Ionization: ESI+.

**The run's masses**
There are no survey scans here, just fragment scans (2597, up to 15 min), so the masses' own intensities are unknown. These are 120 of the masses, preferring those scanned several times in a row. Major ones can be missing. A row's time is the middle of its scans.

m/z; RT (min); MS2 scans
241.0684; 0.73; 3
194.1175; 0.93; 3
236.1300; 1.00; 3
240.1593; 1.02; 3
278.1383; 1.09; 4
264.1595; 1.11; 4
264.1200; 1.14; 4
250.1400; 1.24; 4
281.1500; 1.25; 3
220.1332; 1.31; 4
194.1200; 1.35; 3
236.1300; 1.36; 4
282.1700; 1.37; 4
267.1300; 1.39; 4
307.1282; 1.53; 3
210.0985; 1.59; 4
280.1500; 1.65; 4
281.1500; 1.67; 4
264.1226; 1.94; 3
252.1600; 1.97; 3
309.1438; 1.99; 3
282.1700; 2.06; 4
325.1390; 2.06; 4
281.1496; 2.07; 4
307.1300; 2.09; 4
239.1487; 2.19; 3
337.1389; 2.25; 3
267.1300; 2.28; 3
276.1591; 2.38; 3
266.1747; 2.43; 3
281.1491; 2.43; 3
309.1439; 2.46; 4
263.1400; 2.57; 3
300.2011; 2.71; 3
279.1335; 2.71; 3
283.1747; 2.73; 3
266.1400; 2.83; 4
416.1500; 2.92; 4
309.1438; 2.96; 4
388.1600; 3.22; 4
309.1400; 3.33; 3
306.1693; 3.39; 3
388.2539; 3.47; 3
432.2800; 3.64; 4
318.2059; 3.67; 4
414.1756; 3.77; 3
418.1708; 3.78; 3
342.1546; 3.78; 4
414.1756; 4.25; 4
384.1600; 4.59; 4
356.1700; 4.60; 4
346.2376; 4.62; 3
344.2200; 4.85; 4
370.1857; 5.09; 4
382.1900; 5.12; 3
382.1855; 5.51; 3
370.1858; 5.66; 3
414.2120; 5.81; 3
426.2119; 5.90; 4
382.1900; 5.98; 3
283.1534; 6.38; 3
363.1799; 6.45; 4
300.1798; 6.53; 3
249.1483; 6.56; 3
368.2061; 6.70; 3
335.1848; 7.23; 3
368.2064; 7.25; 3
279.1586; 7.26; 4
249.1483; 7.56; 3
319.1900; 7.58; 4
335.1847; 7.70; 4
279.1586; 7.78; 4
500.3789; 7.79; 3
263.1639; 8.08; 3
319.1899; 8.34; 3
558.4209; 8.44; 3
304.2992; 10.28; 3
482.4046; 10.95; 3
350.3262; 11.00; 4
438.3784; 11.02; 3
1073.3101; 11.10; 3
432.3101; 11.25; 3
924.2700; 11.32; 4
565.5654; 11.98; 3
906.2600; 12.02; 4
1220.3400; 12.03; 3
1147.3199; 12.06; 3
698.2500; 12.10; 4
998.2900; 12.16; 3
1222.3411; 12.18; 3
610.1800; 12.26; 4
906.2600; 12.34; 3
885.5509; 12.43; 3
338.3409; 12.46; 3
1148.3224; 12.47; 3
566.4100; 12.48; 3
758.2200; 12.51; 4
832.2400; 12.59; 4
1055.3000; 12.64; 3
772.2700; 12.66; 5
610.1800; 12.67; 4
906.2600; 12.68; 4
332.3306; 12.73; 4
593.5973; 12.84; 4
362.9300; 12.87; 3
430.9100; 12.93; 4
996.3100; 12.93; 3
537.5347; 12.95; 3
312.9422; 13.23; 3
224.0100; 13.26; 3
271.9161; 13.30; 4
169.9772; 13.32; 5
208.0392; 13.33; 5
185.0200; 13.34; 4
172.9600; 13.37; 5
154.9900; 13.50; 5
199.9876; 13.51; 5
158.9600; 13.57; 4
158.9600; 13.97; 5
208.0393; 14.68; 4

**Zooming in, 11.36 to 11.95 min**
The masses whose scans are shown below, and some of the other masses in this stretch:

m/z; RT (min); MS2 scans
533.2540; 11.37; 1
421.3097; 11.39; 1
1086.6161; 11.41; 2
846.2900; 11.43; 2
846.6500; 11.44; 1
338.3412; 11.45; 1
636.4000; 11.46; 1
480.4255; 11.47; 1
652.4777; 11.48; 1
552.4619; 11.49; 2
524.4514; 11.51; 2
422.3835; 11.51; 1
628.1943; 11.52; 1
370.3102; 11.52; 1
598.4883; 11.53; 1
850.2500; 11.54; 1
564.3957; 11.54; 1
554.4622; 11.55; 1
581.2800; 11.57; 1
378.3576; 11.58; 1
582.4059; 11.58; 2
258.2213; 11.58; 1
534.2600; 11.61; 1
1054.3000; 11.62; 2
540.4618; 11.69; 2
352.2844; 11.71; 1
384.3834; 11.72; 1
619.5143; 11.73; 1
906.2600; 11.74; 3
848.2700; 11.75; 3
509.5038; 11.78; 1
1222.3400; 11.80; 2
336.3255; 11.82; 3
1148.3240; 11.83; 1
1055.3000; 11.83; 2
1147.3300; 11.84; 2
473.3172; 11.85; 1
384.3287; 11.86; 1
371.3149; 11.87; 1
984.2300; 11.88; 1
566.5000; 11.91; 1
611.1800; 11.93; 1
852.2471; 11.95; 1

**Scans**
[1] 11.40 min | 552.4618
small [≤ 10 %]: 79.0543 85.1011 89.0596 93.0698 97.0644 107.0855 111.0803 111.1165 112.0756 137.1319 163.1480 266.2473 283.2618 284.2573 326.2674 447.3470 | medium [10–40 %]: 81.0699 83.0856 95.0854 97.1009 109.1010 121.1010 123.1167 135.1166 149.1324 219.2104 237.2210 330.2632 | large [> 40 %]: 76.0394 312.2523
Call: Composition C33H62NO5+; not identified further. (p = 1.00). Class: Carboxylic acids and derivatives.
Fragment ions: 330.2632: C18H36NO4+; 326.2674: C19H36NO3+; 312.2523: C18H34NO3+; 284.2573: C17H34NO2+; 283.2618: C18H35O2+; 266.2473: C17H32NO+; 237.2210: C16H29O+; 219.2104: C16H27+; 163.1480: C12H19+; 149.1324: C11H17+; 137.1319: C10H17+; 135.1166: C10H15+; 123.1167: C9H15+; 121.1010: C9H13+; 111.1165: C8H15+; 109.1010: C8H13+; 107.0855: C8H11+; 97.1009: C7H13+; 95.0854: C7H11+; 93.0698: C7H9+; 83.0856: C6H11+; 81.0699: C6H9+; 76.0394: C2H6NO2+

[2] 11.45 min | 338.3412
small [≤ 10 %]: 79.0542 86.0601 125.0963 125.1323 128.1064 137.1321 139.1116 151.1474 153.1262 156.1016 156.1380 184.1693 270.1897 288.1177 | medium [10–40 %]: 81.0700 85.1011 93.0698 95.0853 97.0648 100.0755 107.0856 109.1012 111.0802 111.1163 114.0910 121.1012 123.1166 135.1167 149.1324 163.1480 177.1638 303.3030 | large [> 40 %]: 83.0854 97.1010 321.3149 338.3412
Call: Composition C22H44NO+; not identified further. (p = 1.00).
Fragment ions: 338.3412: precursor; 321.3149: C22H41O+ (NH3 lost); 303.3030: C22H39+ (H2O + NH3 lost); 184.1693: C11H22NO+ (C11H22 lost); 177.1638: C13H21+; 163.1480: C12H19+; 156.1380: C9H18NO+ (C13H26 lost); 153.1262: C10H17O+ (C12H27N lost); 151.1474: C11H19+ (C11H25NO lost); 149.1324: C11H17+; 139.1116: C9H15O+ (C13H29N lost); 137.1321: C10H17+; 135.1167: C10H15+; 128.1064: C7H14NO+; 125.1323: C9H17+; 125.0963: C8H13O+; 123.1166: C9H15+; 121.1012: C9H13+; 114.0910: C6H12NO+; 111.1163: C8H15+; 111.0802: C7H11O+; 109.1012: C8H13+; 107.0856: C8H11+; 100.0755: C5H10NO+; 97.1010: C7H13+; 97.0648: C6H9O+; 95.0853: C7H11+; 93.0698: C7H9+; 86.0601: C4H8NO+; 85.1011: C6H13+; 83.0854: C6H11+; 81.0700: C6H9+; 79.0542: C6H7+

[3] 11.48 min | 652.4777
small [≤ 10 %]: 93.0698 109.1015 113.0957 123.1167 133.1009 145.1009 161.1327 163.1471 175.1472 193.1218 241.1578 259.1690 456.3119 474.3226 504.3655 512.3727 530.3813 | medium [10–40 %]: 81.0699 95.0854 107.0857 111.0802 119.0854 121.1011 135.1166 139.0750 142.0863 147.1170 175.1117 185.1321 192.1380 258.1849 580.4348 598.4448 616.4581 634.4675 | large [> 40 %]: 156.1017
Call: Composition C37H66NO8+; not identified further. (p = 0.97).
Fragment ions: 634.4675: C37H64NO7+ (H2O lost); 616.4581: C37H62NO6+ (2 H2O lost); 598.4448: C37H60NO5+ (3 H2O lost); 580.4348: C37H58NO4+; 259.1690: C17H23O2+; 258.1849: C17H24NO+; 241.1578: C17H21O+; 193.1218: C12H17O2+; 192.1380: C12H18NO+; 185.1321: C14H17+; 175.1472: C13H19+; 175.1117: C12H15O+; 163.1471: C12H19+; 161.1327: C12H17+; 156.1017: C8H14NO2+; 147.1170: C11H15+; 145.1009: C11H13+; 142.0863: C7H12NO2+; 139.0750: C8H11O2+; 135.1166: C10H15+; 123.1167: C9H15+; 121.1011: C9H13+; 119.0854: C9H11+; 113.0957: C7H13O+; 111.0802: C7H11O+; 109.1015: C8H13+; 107.0857: C8H11+; 95.0854: C7H11+; 93.0698: C7H9+; 81.0699: C6H9+

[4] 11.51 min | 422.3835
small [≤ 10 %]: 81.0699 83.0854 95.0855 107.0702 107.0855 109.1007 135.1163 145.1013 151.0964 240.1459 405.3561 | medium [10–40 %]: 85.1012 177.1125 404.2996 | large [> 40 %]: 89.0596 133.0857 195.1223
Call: C23H52NO5+; most likely C23H48O5 as [M+NH4]+. No structure assigned. (p = 0.95). Class: Organooxygen compounds.
Fragment ions: 405.3561: C23H49O5+ (NH3 lost); 195.1223: C8H19O5+; 151.0964: C6H15O4+; 109.1007: C8H13+; 107.0702: C4H11O3+; 95.0855: C7H11+; 85.1012: C6H13+
Ranked candidates for C23H48O5 [M+NH4]+: 52% 2-[2-[2-(2-pentadecoxyethoxy)ethoxy]ethoxy]ethanol, CCCCCCCCCCCCCCCOCCOCCOCCOCCO; 48% other

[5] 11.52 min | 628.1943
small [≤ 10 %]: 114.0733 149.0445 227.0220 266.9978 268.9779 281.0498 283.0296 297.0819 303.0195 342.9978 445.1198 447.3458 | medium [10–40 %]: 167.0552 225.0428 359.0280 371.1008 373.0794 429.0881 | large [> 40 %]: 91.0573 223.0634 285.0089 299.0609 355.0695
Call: Reads as siloxane background ion. (p = 0.95)

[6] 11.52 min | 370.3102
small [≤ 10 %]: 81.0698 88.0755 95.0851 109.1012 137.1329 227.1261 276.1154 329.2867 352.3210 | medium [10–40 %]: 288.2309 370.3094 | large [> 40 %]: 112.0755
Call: Composition C25H40NO+; not identified further. (p = 0.96).
Fragment ions: 370.3094: precursor; 288.2309: C19H30NO+ (C6H10 lost); 112.0755: C6H10NO+

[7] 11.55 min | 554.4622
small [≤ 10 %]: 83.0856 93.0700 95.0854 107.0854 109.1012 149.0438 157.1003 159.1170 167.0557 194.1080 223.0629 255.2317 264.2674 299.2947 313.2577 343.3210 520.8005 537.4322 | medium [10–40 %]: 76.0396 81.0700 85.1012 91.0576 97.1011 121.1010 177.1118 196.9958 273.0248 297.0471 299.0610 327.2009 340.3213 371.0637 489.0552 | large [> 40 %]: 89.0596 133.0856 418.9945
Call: C29H64NO8+; most likely C29H60O8 as [M+NH4]+. No structure assigned. (p = 0.93). Class: Organooxygen compounds.
Fragment ions: 327.2009: C14H31O8+; 299.2947: C19H39O2+; 264.2674: C18H34N+; 255.2317: C16H31O2+; 167.0557: C5H11O6+; 159.1170: C12H15+; 157.1003: C12H13+; 149.0438: C5H9O5+; 121.1010: C9H13+; 109.1012: C8H13+; 107.0854: C8H11+; 97.1011: C7H13+; 95.0854: C7H11+; 93.0700: C7H9+; 85.1012: C6H13+; 83.0856: C6H11+; 81.0700: C6H9+
Ranked candidates for C29H60O8 [M+NH4]+: 42% CCCCCCCCCCCCCCCOCCOCCOCCOCCOCCOCCOCCO; 58% other

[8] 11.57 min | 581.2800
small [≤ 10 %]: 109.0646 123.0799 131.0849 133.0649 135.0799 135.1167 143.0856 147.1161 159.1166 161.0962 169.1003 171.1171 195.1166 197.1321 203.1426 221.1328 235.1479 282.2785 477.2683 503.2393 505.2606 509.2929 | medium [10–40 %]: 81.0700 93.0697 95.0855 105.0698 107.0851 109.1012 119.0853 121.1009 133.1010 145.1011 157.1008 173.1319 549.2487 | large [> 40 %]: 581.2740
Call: Fragments with one fitting formula: 173.1319 C13H17+, 171.1171 C13H15+, 169.1003 C13H13+, 159.1166 C12H15+, 157.1008 C12H13+, 147.1161 C11H15+, 145.1011 C11H13+, 143.0856 C11H11+, 135.1167 C10H15+, 135.0799 C9H11O+, 131.0849 C10H11+, 123.0799 C8H11O+, 121.1009 C9H13+, 119.0853 C9H11+, 109.1012 C8H13+, 109.0646 C7H9O+, 107.0851 C8H11+, 105.0698 C8H9+, 95.0855 C7H11+, 93.0697 C7H9+, 81.0700 C6H9+. Formula: undetermined. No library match.

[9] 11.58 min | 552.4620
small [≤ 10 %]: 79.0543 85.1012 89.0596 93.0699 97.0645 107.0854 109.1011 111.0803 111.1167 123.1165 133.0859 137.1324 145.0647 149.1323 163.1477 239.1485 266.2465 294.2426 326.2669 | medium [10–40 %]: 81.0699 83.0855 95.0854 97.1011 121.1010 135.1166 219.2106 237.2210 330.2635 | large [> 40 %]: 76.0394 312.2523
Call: Composition C33H62NO5+; not identified further. (p = 0.99). Class: Carboxylic acids and derivatives.
Fragment ions: 330.2635: C18H36NO4+; 312.2523: C18H34NO3+; 266.2465: C17H32NO+; 237.2210: C16H29O+; 219.2106: C16H27+; 149.1323: C11H17+; 137.1324: C10H17+; 135.1166: C10H15+; 123.1165: C9H15+; 121.1010: C9H13+; 111.1167: C8H15+; 109.1011: C8H13+; 107.0854: C8H11+; 97.1011: C7H13+; 97.0645: C6H9O+; 95.0854: C7H11+; 93.0699: C7H9+; 83.0855: C6H11+; 81.0699: C6H9+; 76.0394: C2H6NO2+

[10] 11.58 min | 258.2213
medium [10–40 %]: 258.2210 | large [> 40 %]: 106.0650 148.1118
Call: Composition C18H28N+; not identified further. (p = 1.00).
Fragment ions: 258.2210: precursor; 148.1118: C10H14N+ (C8H14 lost); 106.0650: C7H8N+ (C11H20 lost)

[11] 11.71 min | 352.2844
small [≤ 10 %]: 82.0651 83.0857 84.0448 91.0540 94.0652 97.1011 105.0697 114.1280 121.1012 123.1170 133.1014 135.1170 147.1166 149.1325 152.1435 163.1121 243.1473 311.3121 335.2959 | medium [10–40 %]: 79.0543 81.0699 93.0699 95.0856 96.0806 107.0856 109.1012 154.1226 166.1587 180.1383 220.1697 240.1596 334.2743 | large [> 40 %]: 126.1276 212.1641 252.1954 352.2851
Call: Composition C21H38NO3+; not identified further. (p = 0.99).
Fragment ions: 352.2851: precursor; 334.2743: C21H36NO2+ (H2O lost); 252.1954: C15H26NO2+ (C6H12O lost); 240.1596: C13H22NO3+ (C8H16 lost); 220.1697: C14H22NO+ (C7H16O2 lost); 212.1641: C12H22NO2+ (C9H16O lost); 180.1383: C11H18NO+ (C10H20O2 lost); 166.1587: C11H20N+ (C10H18O3 lost); 163.1121: C11H15O+ (C10H23NO2 lost); 154.1226: C9H16NO+ (C12H22O2 lost); 152.1435: C10H18N+; 149.1325: C11H17+; 147.1166: C11H15+; 135.1170: C10H15+; 126.1276: C8H16N+; 123.1170: C9H15+; 121.1012: C9H13+; 114.1280: C7H16N+; 109.1012: C8H13+; 107.0856: C8H11+; 105.0697: C8H9+; 97.1011: C7H13+; 96.0806: C6H10N+; 95.0856: C7H11+; 94.0652: C6H8N+; 93.0699: C7H9+; 91.0540: C7H7+; 84.0448: C4H6NO+; 83.0857: C6H11+; 82.0651: C5H8N+; 81.0699: C6H9+; 79.0543: C6H7+

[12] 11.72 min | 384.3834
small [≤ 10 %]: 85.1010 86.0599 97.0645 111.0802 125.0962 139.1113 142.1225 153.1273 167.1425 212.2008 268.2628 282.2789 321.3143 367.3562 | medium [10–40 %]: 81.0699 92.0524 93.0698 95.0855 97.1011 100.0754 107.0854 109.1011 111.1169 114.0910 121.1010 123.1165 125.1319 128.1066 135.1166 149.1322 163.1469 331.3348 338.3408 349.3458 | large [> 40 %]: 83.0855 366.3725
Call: Composition C24H50NO2+; not identified further. (p = 1.00). Class: Fatty Acyls.
Fragment ions: 367.3562: C24H47O2+ (NH3 lost); 366.3725: C24H48NO+ (H2O lost); 349.3458: C24H45O+ (H2O + NH3 lost); 338.3408: C22H44NO+ (C2H6O lost); 331.3348: C24H43+ (2 H2O + NH3 lost); 321.3143: C22H41O+; 163.1469: C12H19+; 149.1322: C11H17+; 139.1113: C9H15O+; 135.1166: C10H15+; 128.1066: C7H14NO+; 125.1319: C9H17+; 123.1165: C9H15+; 121.1010: C9H13+; 114.0910: C6H12NO+; 111.1169: C8H15+; 111.0802: C7H11O+; 109.1011: C8H13+; 107.0854: C8H11+; 100.0754: C5H10NO+; 97.1011: C7H13+; 97.0645: C6H9O+; 95.0855: C7H11+; 93.0698: C7H9+; 86.0599: C4H8NO+; 85.1010: C6H13+; 83.0855: C6H11+; 81.0699: C6H9+

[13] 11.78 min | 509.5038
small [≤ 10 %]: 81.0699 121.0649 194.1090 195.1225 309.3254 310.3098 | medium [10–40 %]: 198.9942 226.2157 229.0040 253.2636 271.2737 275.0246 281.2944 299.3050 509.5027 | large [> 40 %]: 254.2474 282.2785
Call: C32H65N2O2+; most likely C32H64N2O2 as [M+H]+. No structure assigned. (p = 0.91).
Fragment ions: 509.5027: precursor; 310.3098: C20H40NO+ (C12H25NO lost); 299.3050: C18H39N2O+; 282.2785: C18H36NO+; 281.2944: C18H37N2+; 271.2737: C16H35N2O+; 254.2474: C16H32NO+; 253.2636: C16H33N2+; 226.2157: C14H28NO+
Ranked candidates for C32H64N2O2 [M+H]+: 50% N-[2-(tetradecanoylamino)ethyl]hexadecanamide, CCCCCCCCCCCCCCCC(=O)NCCNC(=O)CCCCCCCCCCCCC; 50% other

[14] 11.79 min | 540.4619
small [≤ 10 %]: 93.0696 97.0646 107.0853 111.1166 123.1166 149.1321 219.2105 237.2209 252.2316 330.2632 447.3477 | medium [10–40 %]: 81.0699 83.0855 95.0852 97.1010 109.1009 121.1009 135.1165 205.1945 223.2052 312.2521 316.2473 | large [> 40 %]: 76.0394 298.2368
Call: Composition C32H62NO5+; not identified further. (p = 1.00).
Fragment ions: 330.2632: C18H36NO4+; 316.2473: C17H34NO4+; 312.2521: C18H34NO3+; 298.2368: C17H32NO3+; 252.2316: C16H30NO+; 237.2209: C16H29O+; 223.2052: C15H27O+; 205.1945: C15H25+; 149.1321: C11H17+; 135.1165: C10H15+; 123.1166: C9H15+; 121.1009: C9H13+; 111.1166: C8H15+; 109.1009: C8H13+; 107.0853: C8H11+; 97.1010: C7H13+; 97.0646: C6H9O+; 95.0852: C7H11+; 93.0696: C7H9+; 83.0855: C6H11+; 81.0699: C6H9+; 76.0394: C2H6NO2+

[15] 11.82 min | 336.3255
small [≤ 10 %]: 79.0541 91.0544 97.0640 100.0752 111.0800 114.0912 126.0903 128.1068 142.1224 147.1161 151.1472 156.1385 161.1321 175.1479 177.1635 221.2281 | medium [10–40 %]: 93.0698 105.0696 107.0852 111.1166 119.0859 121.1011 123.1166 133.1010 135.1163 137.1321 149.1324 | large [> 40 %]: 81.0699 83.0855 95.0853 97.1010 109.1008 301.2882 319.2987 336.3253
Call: Composition C22H42NO+; not identified further. (p = 0.99).
Fragment ions: 336.3253: precursor; 319.2987: C22H39O+ (NH3 lost); 301.2882: C22H37+ (H2O + NH3 lost); 177.1635: C13H21+ (C9H21NO lost); 175.1479: C13H19+; 161.1321: C12H17+; 156.1385: C9H18NO+ (C13H24 lost); 151.1472: C11H19+ (C11H23NO lost); 149.1324: C11H17+ (C11H25NO lost); 147.1161: C11H15+; 142.1224: C8H16NO+ (C14H26 lost); 137.1321: C10H17+ (C12H25NO lost); 135.1163: C10H15+; 128.1068: C7H14NO+; 126.0903: C7H12NO+; 123.1166: C9H15+; 121.1011: C9H13+; 119.0859: C9H11+; 114.0912: C6H12NO+; 111.1166: C8H15+; 111.0800: C7H11O+; 109.1008: C8H13+; 107.0852: C8H11+; 105.0696: C8H9+; 100.0752: C5H10NO+; 97.1010: C7H13+; 97.0640: C6H9O+; 95.0853: C7H11+; 93.0698: C7H9+; 91.0544: C7H7+; 83.0855: C6H11+; 81.0699: C6H9+; 79.0541: C6H7+

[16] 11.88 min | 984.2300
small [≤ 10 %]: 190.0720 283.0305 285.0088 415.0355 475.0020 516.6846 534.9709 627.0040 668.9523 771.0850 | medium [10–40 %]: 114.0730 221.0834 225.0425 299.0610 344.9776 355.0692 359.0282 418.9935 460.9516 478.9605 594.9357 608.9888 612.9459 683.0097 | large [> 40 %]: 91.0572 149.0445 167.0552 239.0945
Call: Reads as siloxane background ion. (p = 0.95)

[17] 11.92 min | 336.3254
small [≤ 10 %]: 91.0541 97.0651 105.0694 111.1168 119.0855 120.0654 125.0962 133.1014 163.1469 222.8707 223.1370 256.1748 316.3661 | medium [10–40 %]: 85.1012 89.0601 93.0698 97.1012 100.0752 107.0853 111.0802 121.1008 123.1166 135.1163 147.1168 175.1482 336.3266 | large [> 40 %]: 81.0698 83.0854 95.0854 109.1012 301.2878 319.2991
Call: Composition C22H42NO+; not identified further. (p = 0.99).
Fragment ions: 336.3266: precursor; 319.2991: C22H39O+ (NH3 lost); 301.2878: C22H37+ (H2O + NH3 lost); 175.1482: C13H19+; 147.1168: C11H15+; 135.1163: C10H15+; 125.0962: C8H13O+; 123.1166: C9H15+; 121.1008: C9H13+; 119.0855: C9H11+; 111.1168: C8H15+; 111.0802: C7H11O+; 109.1012: C8H13+; 107.0853: C8H11+; 105.0694: C8H9+; 100.0752: C5H10NO+; 97.1012: C7H13+; 97.0651: C6H9O+; 95.0854: C7H11+; 93.0698: C7H9+; 91.0541: C7H7+; 85.1012: C6H13+; 83.0854: C6H11+; 81.0698: C6H9+

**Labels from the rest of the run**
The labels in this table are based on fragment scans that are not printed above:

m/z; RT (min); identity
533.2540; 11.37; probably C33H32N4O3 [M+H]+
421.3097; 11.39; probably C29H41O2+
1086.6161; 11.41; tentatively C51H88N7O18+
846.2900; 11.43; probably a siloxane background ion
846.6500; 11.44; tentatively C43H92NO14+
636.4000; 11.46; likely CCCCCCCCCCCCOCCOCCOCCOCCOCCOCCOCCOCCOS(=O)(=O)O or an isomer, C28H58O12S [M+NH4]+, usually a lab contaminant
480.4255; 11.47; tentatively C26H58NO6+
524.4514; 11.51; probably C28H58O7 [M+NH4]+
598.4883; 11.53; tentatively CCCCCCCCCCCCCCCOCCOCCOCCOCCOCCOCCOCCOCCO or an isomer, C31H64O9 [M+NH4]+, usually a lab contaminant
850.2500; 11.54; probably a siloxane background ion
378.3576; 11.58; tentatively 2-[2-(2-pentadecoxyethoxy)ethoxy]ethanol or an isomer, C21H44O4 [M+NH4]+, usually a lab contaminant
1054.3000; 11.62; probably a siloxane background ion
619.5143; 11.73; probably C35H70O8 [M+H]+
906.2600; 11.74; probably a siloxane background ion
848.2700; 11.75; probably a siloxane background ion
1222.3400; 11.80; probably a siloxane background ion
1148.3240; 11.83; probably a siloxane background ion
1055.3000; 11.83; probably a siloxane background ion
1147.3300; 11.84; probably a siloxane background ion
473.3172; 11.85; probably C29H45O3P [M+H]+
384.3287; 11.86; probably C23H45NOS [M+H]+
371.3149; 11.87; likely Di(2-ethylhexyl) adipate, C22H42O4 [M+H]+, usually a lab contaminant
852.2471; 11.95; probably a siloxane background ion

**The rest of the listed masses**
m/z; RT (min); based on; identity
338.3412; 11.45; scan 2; C22H44NO+
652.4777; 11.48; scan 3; C37H66NO8+
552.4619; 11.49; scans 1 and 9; C33H62NO5+
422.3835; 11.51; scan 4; probably C23H48O5 [M+NH4]+, in a PEG-type series, so probably a contaminant
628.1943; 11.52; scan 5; probably a siloxane background ion
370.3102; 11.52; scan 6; C25H40NO+
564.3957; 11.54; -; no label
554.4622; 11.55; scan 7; probably C29H60O8 [M+NH4]+, in a PEG-type series, so probably a contaminant
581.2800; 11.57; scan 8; no label
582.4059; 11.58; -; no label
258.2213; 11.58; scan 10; C18H28N+
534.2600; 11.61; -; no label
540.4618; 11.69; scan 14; C32H62NO5+
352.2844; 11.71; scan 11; C21H38NO3+
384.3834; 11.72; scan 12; C24H50NO2+
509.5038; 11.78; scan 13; probably C32H64N2O2 [M+H]+
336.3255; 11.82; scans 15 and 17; C22H42NO+
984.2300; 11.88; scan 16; probably a siloxane background ion
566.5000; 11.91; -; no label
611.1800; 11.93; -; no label